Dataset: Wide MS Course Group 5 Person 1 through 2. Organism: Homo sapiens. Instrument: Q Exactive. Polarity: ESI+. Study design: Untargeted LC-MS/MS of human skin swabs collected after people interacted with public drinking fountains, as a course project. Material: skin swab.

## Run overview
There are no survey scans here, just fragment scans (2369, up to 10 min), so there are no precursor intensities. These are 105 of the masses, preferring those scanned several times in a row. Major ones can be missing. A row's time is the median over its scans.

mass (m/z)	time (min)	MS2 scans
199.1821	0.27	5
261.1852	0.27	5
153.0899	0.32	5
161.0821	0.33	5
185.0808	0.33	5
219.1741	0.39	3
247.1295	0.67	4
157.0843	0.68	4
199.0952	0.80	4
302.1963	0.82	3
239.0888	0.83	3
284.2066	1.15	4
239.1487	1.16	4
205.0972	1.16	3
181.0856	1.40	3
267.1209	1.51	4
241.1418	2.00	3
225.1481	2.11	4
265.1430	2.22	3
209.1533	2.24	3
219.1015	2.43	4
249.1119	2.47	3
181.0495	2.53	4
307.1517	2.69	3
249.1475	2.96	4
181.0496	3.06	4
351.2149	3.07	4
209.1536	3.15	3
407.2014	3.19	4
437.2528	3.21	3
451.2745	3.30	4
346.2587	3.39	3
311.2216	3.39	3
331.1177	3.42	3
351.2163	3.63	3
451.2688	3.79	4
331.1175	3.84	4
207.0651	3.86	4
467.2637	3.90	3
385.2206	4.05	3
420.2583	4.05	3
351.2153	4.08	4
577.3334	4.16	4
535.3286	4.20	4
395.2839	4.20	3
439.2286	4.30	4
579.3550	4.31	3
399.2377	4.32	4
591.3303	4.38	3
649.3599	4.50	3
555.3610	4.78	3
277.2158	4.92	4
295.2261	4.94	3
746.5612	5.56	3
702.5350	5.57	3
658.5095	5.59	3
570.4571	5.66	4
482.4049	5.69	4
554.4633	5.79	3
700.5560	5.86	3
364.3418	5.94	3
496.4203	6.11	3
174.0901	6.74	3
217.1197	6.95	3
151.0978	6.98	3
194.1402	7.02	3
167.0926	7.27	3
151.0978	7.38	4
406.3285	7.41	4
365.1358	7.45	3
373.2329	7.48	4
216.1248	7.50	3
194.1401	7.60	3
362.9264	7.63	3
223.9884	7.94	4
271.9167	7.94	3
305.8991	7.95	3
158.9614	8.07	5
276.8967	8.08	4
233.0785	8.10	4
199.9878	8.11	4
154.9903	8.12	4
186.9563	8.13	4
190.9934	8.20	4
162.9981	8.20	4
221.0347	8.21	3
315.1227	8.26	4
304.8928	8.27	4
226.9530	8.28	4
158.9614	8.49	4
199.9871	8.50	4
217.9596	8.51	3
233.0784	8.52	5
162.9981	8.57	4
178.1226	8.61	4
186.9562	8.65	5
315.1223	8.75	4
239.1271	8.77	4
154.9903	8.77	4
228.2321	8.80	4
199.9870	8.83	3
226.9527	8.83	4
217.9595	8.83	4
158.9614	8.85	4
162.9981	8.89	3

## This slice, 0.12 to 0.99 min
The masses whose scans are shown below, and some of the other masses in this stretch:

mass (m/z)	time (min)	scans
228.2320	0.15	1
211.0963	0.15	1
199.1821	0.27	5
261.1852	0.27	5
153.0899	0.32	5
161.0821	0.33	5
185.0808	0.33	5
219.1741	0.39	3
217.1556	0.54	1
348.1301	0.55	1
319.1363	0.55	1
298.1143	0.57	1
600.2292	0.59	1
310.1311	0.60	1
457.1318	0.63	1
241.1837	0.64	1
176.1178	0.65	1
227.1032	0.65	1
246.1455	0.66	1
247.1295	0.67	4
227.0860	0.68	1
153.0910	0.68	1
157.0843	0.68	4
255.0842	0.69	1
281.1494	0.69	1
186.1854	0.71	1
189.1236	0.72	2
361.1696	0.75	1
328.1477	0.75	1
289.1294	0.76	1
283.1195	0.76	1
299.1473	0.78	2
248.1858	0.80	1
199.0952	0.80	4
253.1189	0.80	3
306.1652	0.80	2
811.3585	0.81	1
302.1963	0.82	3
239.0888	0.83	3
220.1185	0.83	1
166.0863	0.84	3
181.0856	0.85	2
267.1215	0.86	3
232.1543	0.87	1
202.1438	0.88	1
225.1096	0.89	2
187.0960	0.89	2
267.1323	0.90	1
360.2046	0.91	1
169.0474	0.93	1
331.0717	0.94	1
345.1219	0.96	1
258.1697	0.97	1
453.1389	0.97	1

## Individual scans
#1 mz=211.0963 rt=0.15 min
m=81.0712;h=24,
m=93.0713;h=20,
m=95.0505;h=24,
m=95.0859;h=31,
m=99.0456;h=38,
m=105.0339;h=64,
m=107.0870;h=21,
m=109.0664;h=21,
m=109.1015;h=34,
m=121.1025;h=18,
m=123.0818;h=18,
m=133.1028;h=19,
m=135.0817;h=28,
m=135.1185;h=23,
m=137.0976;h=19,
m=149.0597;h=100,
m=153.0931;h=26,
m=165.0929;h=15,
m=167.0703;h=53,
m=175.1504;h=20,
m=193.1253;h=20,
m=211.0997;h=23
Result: Composition C11H15O4+; not identified further. This scan alone may not settle the call.

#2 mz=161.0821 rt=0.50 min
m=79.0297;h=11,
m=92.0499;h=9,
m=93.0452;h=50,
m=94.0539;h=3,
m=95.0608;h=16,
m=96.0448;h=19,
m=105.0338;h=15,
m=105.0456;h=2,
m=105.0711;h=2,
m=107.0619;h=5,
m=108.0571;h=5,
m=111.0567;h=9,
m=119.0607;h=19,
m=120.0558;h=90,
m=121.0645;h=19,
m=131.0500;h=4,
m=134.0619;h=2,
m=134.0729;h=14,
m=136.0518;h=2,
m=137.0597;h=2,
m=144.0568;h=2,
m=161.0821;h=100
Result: Composition C8H9N4+; not identified further. Confidence 0.97.
Peaks: 79.0297: C4H3N2+ loss of C4H6N2; 92.0499: C6H6N+ loss of C2H3N3; 93.0452: C5H5N2+ loss of C3H4N2; 95.0608: C5H7N2+ loss of C3H2N2; 119.0607: C7H7N2+ loss of CH2N2; 120.0558: C6H6N3+ loss of C2H3N; 121.0645: C6H7N3+•; 161.0821: C8H9N4+ (precursor)

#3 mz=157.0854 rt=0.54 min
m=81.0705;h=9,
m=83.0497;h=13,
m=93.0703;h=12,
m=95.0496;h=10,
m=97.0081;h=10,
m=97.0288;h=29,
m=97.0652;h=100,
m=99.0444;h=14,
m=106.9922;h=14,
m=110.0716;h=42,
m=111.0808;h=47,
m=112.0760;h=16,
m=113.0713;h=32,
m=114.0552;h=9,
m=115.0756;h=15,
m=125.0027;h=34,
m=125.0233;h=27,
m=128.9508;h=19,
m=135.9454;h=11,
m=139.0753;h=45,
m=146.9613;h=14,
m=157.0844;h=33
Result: C8H13O3+; most likely C8H12O3 as [M+H]+. No structure assigned. Confidence 0.93.
Peaks: 81.0705: C6H9+ loss of C2H4O3; 83.0497: C5H7O+ loss of C3H6O2; 93.0703: C7H9+ loss of CH2O2 + H2O; 95.0496: C6H7O+ loss of C2H6O2; 97.0288: C5H5O2+ loss of C3H8O; 97.0652: C6H9O+ loss of C2H4O2; 99.0444: C5H7O2+ loss of C3H6O; 111.0808: C7H11O+ loss of CH2O2; 115.0756: C6H11O2+ loss of C2H2O; 139.0753: C8H11O2+ loss of H2O; 157.0844: C8H13O3+ (precursor)

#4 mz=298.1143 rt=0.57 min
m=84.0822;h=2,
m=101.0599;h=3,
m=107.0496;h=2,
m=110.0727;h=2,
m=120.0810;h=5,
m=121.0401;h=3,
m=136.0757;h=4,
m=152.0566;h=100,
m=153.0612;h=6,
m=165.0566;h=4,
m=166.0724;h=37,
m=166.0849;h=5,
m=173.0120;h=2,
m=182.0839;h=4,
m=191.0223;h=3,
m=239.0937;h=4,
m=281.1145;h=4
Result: Best ion formula, uncertain: C11H16N5O5+. Confidence 0.65.
Peaks: 120.0810: C8H10N+ loss of C3H6N4O5; 136.0757: C8H10NO+ loss of C3H6N4O4; 152.0566: C5H6N5O+ loss of C6H10O4; 166.0724: C6H8N5O+ loss of C5H8O4

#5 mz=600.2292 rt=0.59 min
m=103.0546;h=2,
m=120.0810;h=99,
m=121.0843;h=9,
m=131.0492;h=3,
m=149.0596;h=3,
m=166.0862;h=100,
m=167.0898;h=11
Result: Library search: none. Formula: undetermined. By mass alone: 120.0810 C8H10N+.

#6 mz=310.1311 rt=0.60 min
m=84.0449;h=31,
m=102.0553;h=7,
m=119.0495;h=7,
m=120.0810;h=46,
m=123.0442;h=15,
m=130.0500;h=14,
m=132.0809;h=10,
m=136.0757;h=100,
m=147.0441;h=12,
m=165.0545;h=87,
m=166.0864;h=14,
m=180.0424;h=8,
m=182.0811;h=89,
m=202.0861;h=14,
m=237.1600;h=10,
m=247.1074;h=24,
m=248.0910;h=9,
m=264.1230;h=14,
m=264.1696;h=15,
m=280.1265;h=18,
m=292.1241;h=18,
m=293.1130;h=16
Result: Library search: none. Candidate ion formulas, none certain: C15H21ClN3O2+, score 0.67; C12H24NO6S+, score 0.23; C14H21N3O3P+, score 0.10. The first would be C15H20ClN3O2 as [M+H]+. Under C15H21ClN3O2+: assigned ions: 237.1600 C13H21N2O2+, 202.0861 C12H12NO2+, 166.0864 C9H12NO2+, 147.0441 C9H7O2+, 136.0757 C8H10NO+, 132.0809 C9H10N+, 123.0442 C7H7O2+, 120.0810 C8H10N+, 119.0495 C8H7O+, 102.0553 C4H8NO2+, 84.0449 C4H6NO+.

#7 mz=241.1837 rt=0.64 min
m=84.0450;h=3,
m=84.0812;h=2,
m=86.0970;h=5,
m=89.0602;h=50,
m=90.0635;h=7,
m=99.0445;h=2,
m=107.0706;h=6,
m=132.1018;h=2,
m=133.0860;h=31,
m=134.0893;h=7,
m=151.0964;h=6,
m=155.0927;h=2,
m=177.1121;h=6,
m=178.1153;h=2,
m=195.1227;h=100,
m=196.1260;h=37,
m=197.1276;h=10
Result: Tentatively 3,6,9,12-Tetraoxatetradecan-1-ol, CCOCCOCCOCCOCCO (C10H22O5, [M+NH4]+). The selected precursor is its M+1 isotope peak. Confidence 0.51.

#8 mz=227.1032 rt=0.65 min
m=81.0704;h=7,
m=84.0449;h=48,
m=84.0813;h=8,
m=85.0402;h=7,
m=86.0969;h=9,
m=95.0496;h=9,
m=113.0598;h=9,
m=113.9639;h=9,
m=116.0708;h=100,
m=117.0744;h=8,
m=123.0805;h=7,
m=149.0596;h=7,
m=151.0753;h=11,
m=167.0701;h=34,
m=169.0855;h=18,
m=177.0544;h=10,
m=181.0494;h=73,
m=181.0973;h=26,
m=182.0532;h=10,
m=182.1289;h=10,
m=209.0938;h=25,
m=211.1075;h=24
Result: C10H15N2O4+; most likely C10H14N2O4 as [M+H]+. No structure assigned. Confidence 0.76. Class: Carboxylic acids and derivatives.
Peaks: 81.0704: C6H9+ loss of C4H6N2O4; 84.0449: C4H6NO+ loss of C6H9NO3; 84.0813: C5H10N+ loss of C5H5NO4; 85.0402: C3H5N2O+ loss of C7H10O3; 86.0969: C5H12N+ loss of C5H3NO4; 95.0496: C6H7O+ loss of C4H8N2O3; 113.0598: C6H9O2+ loss of C4H6N2O2; 116.0708: C5H10NO2+ loss of C5H5NO2; 149.0596: C9H9O2+ loss of CH6N2O2; 151.0753: C9H11O2+ loss of CH4N2O2; 167.0701: C9H11O3+ loss of CH4N2O; 169.0855: C9H13O3+ loss of CH2N2O; 181.0494: C9H9O4+ loss of CH6N2; 181.0973: C9H13N2O2+ loss of CH2O2

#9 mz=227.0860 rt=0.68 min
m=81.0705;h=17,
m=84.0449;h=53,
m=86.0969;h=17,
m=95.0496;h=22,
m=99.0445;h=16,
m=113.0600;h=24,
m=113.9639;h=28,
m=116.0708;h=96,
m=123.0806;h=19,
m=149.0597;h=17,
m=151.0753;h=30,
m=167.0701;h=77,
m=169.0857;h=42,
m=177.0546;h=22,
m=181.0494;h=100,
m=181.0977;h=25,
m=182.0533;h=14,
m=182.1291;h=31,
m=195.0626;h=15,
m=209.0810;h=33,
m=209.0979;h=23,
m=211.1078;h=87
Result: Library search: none. Formula: undetermined. By mass alone: 116.0708 C5H10NO2+, 113.0600 C6H9O2+, 99.0445 C5H7O2+, 95.0496 C6H7O+, 86.0969 C5H12N+, 84.0449 C4H6NO+, 81.0705 C6H9+.

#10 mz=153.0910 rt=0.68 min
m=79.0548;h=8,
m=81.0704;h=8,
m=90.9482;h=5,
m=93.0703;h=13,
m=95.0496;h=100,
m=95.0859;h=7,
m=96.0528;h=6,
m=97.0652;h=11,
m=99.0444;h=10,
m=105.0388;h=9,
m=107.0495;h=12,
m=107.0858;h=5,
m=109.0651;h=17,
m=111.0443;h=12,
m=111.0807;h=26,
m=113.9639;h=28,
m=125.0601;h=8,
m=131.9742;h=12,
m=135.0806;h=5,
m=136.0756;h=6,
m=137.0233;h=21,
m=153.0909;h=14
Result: Composition C9H13O2+; not identified further. Confidence 1.00.
Peaks: 79.0548: C6H7+ loss of C3H6O2; 81.0704: C6H9+ loss of C3H4O2; 93.0703: C7H9+ loss of C2H4O2; 95.0496: C6H7O+ loss of C3H6O; 95.0859: C7H11+ loss of C2H2O2; 97.0652: C6H9O+ loss of C3H4O; 99.0444: C5H7O2+ loss of C4H6; 107.0495: C7H7O+ loss of C2H6O; 107.0858: C8H11+ loss of CH2O2; 109.0651: C7H9O+ loss of C2H4O; 111.0443: C6H7O2+ loss of C3H6; 111.0807: C7H11O+ loss of C2H2O; 125.0601: C7H9O2+ loss of C2H4; 153.0909: C9H13O2+ (precursor)

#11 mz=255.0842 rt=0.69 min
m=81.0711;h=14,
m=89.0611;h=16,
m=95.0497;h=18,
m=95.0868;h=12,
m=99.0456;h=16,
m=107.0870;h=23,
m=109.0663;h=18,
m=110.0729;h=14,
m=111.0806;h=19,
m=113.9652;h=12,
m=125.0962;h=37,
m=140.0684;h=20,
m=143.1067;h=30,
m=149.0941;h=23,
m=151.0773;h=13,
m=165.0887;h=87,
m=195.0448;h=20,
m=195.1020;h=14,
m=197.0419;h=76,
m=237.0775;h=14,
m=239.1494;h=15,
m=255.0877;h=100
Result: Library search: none. Formula: undetermined. By mass alone: 143.1067 C8H15O2+, 125.0962 C8H13O+, 111.0806 C7H11O+, 95.0497 C6H7O+.

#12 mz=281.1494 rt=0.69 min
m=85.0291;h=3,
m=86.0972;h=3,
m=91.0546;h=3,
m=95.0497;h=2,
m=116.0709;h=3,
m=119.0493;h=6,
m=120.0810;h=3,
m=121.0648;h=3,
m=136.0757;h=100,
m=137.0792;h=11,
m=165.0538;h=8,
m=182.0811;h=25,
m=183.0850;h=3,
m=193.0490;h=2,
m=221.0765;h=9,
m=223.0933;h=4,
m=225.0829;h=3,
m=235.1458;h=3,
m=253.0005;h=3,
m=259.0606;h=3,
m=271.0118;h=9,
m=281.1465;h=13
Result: C14H21N2O4+; most likely C14H20N2O4 as [M+H]+. No structure assigned. Confidence 0.94. Class: Carboxylic acids and derivatives.
Ranked candidates for C14H20N2O4 [M+H]+: Val-Tyr, CC(C)C(N)C(=O)NC(Cc1ccc(O)cc1)C(=O)O, p=0.13; 2-(5-aminopentanoylamino)-3-(4-hydroxyphenyl)propanoic acid, NCCCCC(=O)NC(Cc1ccc(O)cc1)C(=O)O, p=0.09; Tyrosyl-Valine, CC(C)C(NC(=O)C(N)Cc1ccc(O)cc1)C(=O)O, p=0.06; something else, p=0.72
Peaks: 119.0493: C8H7O+ loss of C6H14N2O3; 136.0757: C8H10NO+ loss of C6H11NO3; 165.0538: C9H9O3+ loss of C5H12N2O; 182.0811: C9H12NO3+ loss of C5H9NO; 281.1465: C14H21N2O4+ (precursor)

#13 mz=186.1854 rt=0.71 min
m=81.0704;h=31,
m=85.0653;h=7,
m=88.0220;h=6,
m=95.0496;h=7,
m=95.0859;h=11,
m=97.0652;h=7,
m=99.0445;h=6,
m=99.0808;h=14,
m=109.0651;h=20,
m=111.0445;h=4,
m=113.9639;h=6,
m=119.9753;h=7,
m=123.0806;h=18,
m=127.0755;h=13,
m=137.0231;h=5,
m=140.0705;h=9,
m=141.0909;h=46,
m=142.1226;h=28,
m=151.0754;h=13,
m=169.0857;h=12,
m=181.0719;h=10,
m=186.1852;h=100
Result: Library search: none. Formula: undetermined. By mass alone: 142.1226 C8H16NO+, 99.0808 C6H11O+, 85.0653 C5H9O+.

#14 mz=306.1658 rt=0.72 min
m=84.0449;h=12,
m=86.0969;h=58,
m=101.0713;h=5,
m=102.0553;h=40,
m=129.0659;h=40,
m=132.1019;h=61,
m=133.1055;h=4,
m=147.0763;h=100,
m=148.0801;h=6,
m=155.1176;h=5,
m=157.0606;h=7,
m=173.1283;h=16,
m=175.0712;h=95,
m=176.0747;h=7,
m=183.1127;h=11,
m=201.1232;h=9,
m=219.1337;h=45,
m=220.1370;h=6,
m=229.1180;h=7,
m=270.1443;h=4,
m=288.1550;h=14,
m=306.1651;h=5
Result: C12H24N3O6+; most likely C12H23N3O6 as [M+H]+. No structure assigned. Confidence 0.99. Class: Polypeptides.
Ranked candidates for C12H23N3O6 [M+H]+: Ser-Ser-Leu, CC(C)CC(NC(=O)C(CO)NC(=O)C(N)CO)C(=O)O, p=0.49; Ser-Ser-Ile, CCC(C)C(NC(=O)C(CO)NC(=O)C(N)CO)C(=O)O, p=0.10; something else, p=0.41
Peaks: 84.0449: C4H6NO+; 86.0969: C5H12N+; 101.0713: C4H9N2O+; 102.0553: C4H8NO2+; 129.0659: C5H9N2O2+ loss of C7H15NO4; 132.1019: C6H14NO2+ loss of C6H10N2O4; 147.0763: C5H11N2O3+ loss of C7H13NO3; 155.1176: C8H15N2O+ loss of C4H9NO5; 157.0606: C6H9N2O3+ loss of C6H15NO3; 173.1283: C8H17N2O2+ loss of C4H7NO4; 175.0712: C6H11N2O4+ loss of C6H13NO2; 183.1127: C9H15N2O2+ loss of C3H9NO4; 201.1232: C9H17N2O3+ loss of C3H7NO3; 219.1337: C9H19N2O4+ loss of C3H5NO2; 229.1180: C10H17N2O4+ loss of C2H7NO2; 270.1443: C12H20N3O4+ loss of 2 H2O; 288.1550: C12H22N3O5+ loss of H2O; 306.1651: C12H24N3O6+ (precursor)

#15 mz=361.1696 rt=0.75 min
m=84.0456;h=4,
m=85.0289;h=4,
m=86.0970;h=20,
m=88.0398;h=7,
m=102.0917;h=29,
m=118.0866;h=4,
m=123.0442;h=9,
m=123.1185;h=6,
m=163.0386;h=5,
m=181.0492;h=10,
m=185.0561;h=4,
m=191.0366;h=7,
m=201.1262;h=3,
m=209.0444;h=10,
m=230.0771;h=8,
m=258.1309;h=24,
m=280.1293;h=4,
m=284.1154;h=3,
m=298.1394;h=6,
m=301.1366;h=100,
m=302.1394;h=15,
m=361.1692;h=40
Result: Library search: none. Formula: undetermined. By mass alone: 123.0442 C7H7O2+, 102.0917 C5H12NO+, 88.0398 C3H6NO2+, 86.0970 C5H12N+.

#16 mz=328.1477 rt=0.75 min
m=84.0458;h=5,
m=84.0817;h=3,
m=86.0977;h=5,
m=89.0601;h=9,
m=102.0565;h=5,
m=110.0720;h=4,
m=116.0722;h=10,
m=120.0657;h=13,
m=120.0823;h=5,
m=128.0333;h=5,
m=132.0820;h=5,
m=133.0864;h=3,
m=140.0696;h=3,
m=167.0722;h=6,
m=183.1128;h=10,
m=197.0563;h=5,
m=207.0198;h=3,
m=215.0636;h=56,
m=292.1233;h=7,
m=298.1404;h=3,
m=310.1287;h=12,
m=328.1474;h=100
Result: Elutes with scan 14, and together they fit one molecule, C12H23N3O6, as [M+H]+ there and [M+Na]+ here. So this ion is probably C12H23N3NaO6+.
Peaks: 84.0817: C5H10N+; 89.0601: C4H9O2+; 110.0720: C5H8N3+; 120.0657: C4H10NO3+; 128.0333: C5H6NO3+; 133.0864: C6H13O3+ loss of C6H10N3NaO3; 167.0722: C12H9N+•; 183.1128: C9H15N2O2+ loss of C3H8NNaO4; 215.0636: C6H12N2NaO5+ loss of C6H11NO; 328.1474: C12H23N3NaO6+ (precursor)

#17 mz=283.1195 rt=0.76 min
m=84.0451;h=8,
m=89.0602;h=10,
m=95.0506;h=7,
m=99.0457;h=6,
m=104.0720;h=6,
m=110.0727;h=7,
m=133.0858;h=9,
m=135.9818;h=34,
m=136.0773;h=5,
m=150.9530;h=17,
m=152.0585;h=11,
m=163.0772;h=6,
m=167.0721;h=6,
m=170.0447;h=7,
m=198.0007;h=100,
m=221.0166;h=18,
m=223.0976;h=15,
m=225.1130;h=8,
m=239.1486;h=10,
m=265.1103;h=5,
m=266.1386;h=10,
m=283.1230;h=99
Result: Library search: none. Formula: undetermined. Losses from the precursor: C2H4O2 to 223.0976. By mass alone: 133.0858 C6H13O3+, 89.0602 C4H9O2+, 84.0451 C4H6NO+.

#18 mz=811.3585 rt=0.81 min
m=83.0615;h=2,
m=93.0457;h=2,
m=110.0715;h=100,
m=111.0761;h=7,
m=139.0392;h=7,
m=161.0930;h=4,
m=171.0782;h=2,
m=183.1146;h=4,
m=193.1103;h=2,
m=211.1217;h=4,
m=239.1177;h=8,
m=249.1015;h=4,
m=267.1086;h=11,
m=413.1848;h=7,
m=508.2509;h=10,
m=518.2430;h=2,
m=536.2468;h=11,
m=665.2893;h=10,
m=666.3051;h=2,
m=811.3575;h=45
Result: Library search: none. Formula: undetermined. By mass alone: 139.0392 C7H7O3+, 110.0715 C5H8N3+.

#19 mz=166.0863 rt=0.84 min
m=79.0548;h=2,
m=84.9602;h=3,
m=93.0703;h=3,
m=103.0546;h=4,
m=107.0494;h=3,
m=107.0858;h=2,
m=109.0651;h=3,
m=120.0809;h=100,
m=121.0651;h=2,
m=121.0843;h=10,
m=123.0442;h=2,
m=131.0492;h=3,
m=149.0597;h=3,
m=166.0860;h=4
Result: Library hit: Phenylalanine; C9H11NO2; [M+H]+; C(=O)(O)C(N)Cc1ccccc1. Compound class: Organic acids and derivatives / Carboxylic acids and derivatives.
Peaks: 79.0548: C6H7+ loss of C3H5NO2; 93.0703: C7H9+ loss of C2H3NO2; 103.0546: C8H7+ loss of CH5NO2; 107.0494: C7H7O+ loss of C2H5NO; 120.0809: C8H10N+ loss of CH2O2; 131.0492: C9H7O+ loss of H2O + NH3; 149.0597: C9H9O2+ loss of NH3; 166.0860: C9H12NO2+ (precursor)

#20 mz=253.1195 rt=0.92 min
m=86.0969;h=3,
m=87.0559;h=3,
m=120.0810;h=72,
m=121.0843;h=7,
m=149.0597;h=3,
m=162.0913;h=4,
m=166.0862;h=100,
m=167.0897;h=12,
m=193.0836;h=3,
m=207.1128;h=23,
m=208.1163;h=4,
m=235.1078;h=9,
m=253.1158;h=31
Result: [M+H]+ of C12H16N2O4: Ser-phe, NC(CO)C(=O)NC(Cc1ccccc1)C(=O)O, or an isomer much like it. Confidence 0.90. Class: Carboxylic acids and derivatives.
Peaks: 120.0810: C8H10N+ loss of C4H7NO4; 162.0913: C10H12NO+ loss of C2H5NO3; 166.0862: C9H12NO2+ loss of C3H5NO2; 207.1128: C11H15N2O2+ loss of CH2O2; 235.1078: C12H15N2O3+ loss of H2O; 253.1158: C12H17N2O4+ (precursor)

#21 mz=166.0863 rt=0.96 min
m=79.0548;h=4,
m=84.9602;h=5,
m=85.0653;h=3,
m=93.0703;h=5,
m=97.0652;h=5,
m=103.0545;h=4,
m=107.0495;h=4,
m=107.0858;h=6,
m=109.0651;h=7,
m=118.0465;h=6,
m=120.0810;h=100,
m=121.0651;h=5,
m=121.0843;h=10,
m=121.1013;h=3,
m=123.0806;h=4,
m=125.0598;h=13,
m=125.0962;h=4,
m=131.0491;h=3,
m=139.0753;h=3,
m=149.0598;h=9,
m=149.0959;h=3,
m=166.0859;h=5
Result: Composition C9H12NO2+; not identified further. Confidence 1.00.
Peaks: 93.0703: C7H9+ loss of C2H3NO2; 97.0652: C6H9O+ loss of C3H3NO; 107.0858: C8H11+ loss of CHNO2; 109.0651: C7H9O+ loss of C2H3NO; 120.0810: C8H10N+ loss of CH2O2; 121.0651: C8H9O+ loss of CH3NO; 125.0598: C7H9O2+ loss of C2H3N; 149.0598: C9H9O2+ loss of NH3; 166.0859: C9H12NO2+ (precursor)

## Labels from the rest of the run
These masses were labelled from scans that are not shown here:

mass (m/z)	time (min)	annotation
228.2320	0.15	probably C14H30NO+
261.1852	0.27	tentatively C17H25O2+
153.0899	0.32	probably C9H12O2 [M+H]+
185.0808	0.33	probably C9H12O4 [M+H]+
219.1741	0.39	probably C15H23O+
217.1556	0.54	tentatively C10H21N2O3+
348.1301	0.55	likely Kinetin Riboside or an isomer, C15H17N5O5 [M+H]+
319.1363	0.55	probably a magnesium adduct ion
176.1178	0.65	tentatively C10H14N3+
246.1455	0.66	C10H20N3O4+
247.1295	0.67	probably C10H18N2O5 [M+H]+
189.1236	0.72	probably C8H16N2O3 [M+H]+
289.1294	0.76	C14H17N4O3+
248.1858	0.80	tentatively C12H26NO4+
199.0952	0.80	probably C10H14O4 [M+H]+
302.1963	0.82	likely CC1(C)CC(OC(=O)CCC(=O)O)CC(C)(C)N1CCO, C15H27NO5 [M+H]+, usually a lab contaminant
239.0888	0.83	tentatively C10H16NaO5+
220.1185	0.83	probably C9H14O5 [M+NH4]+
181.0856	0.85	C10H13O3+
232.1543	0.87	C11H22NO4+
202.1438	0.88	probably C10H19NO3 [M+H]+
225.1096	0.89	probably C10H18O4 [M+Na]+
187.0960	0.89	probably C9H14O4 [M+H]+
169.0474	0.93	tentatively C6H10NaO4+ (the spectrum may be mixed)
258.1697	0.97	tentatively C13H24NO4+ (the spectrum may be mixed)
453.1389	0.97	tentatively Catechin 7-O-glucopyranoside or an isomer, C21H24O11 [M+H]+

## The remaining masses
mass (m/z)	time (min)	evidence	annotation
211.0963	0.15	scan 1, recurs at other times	probably C11H15O4+ (perhaps background, or a peak's tail)
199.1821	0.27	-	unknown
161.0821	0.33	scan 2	C8H9N4+
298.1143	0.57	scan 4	tentatively C11H16N5O5+
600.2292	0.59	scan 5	unknown
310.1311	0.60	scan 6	unknown
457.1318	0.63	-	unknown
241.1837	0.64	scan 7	perhaps an isotope peak of C10H26NO5+
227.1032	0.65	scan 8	probably C10H14N2O4 [M+H]+
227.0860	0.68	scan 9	unknown
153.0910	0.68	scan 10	C9H13O2+
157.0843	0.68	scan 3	probably C8H12O3 [M+H]+
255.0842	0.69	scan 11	unknown
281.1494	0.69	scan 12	probably C14H20N2O4 [M+H]+
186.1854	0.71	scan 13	unknown
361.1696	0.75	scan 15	unknown
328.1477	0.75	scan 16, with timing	probably [M+Na]+ of the molecule that gives 306.1652 (C12H23N3O6)
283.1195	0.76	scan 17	unknown
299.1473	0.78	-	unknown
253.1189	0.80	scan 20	Ser-phe or an isomer, C12H16N2O4 [M+H]+
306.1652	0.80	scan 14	probably C12H23N3O6 [M+H]+
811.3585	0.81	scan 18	unknown
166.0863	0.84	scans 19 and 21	putatively Phenylalanine, C9H11NO2 [M+H]+
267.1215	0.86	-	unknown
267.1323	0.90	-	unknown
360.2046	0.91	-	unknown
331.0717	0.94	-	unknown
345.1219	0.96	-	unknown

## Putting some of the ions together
- At 0.80 min, 2 masses probably come from one molecule, C12H23N3O6: 306.1652 [M+H]+ and 328.1477 [M+Na]+.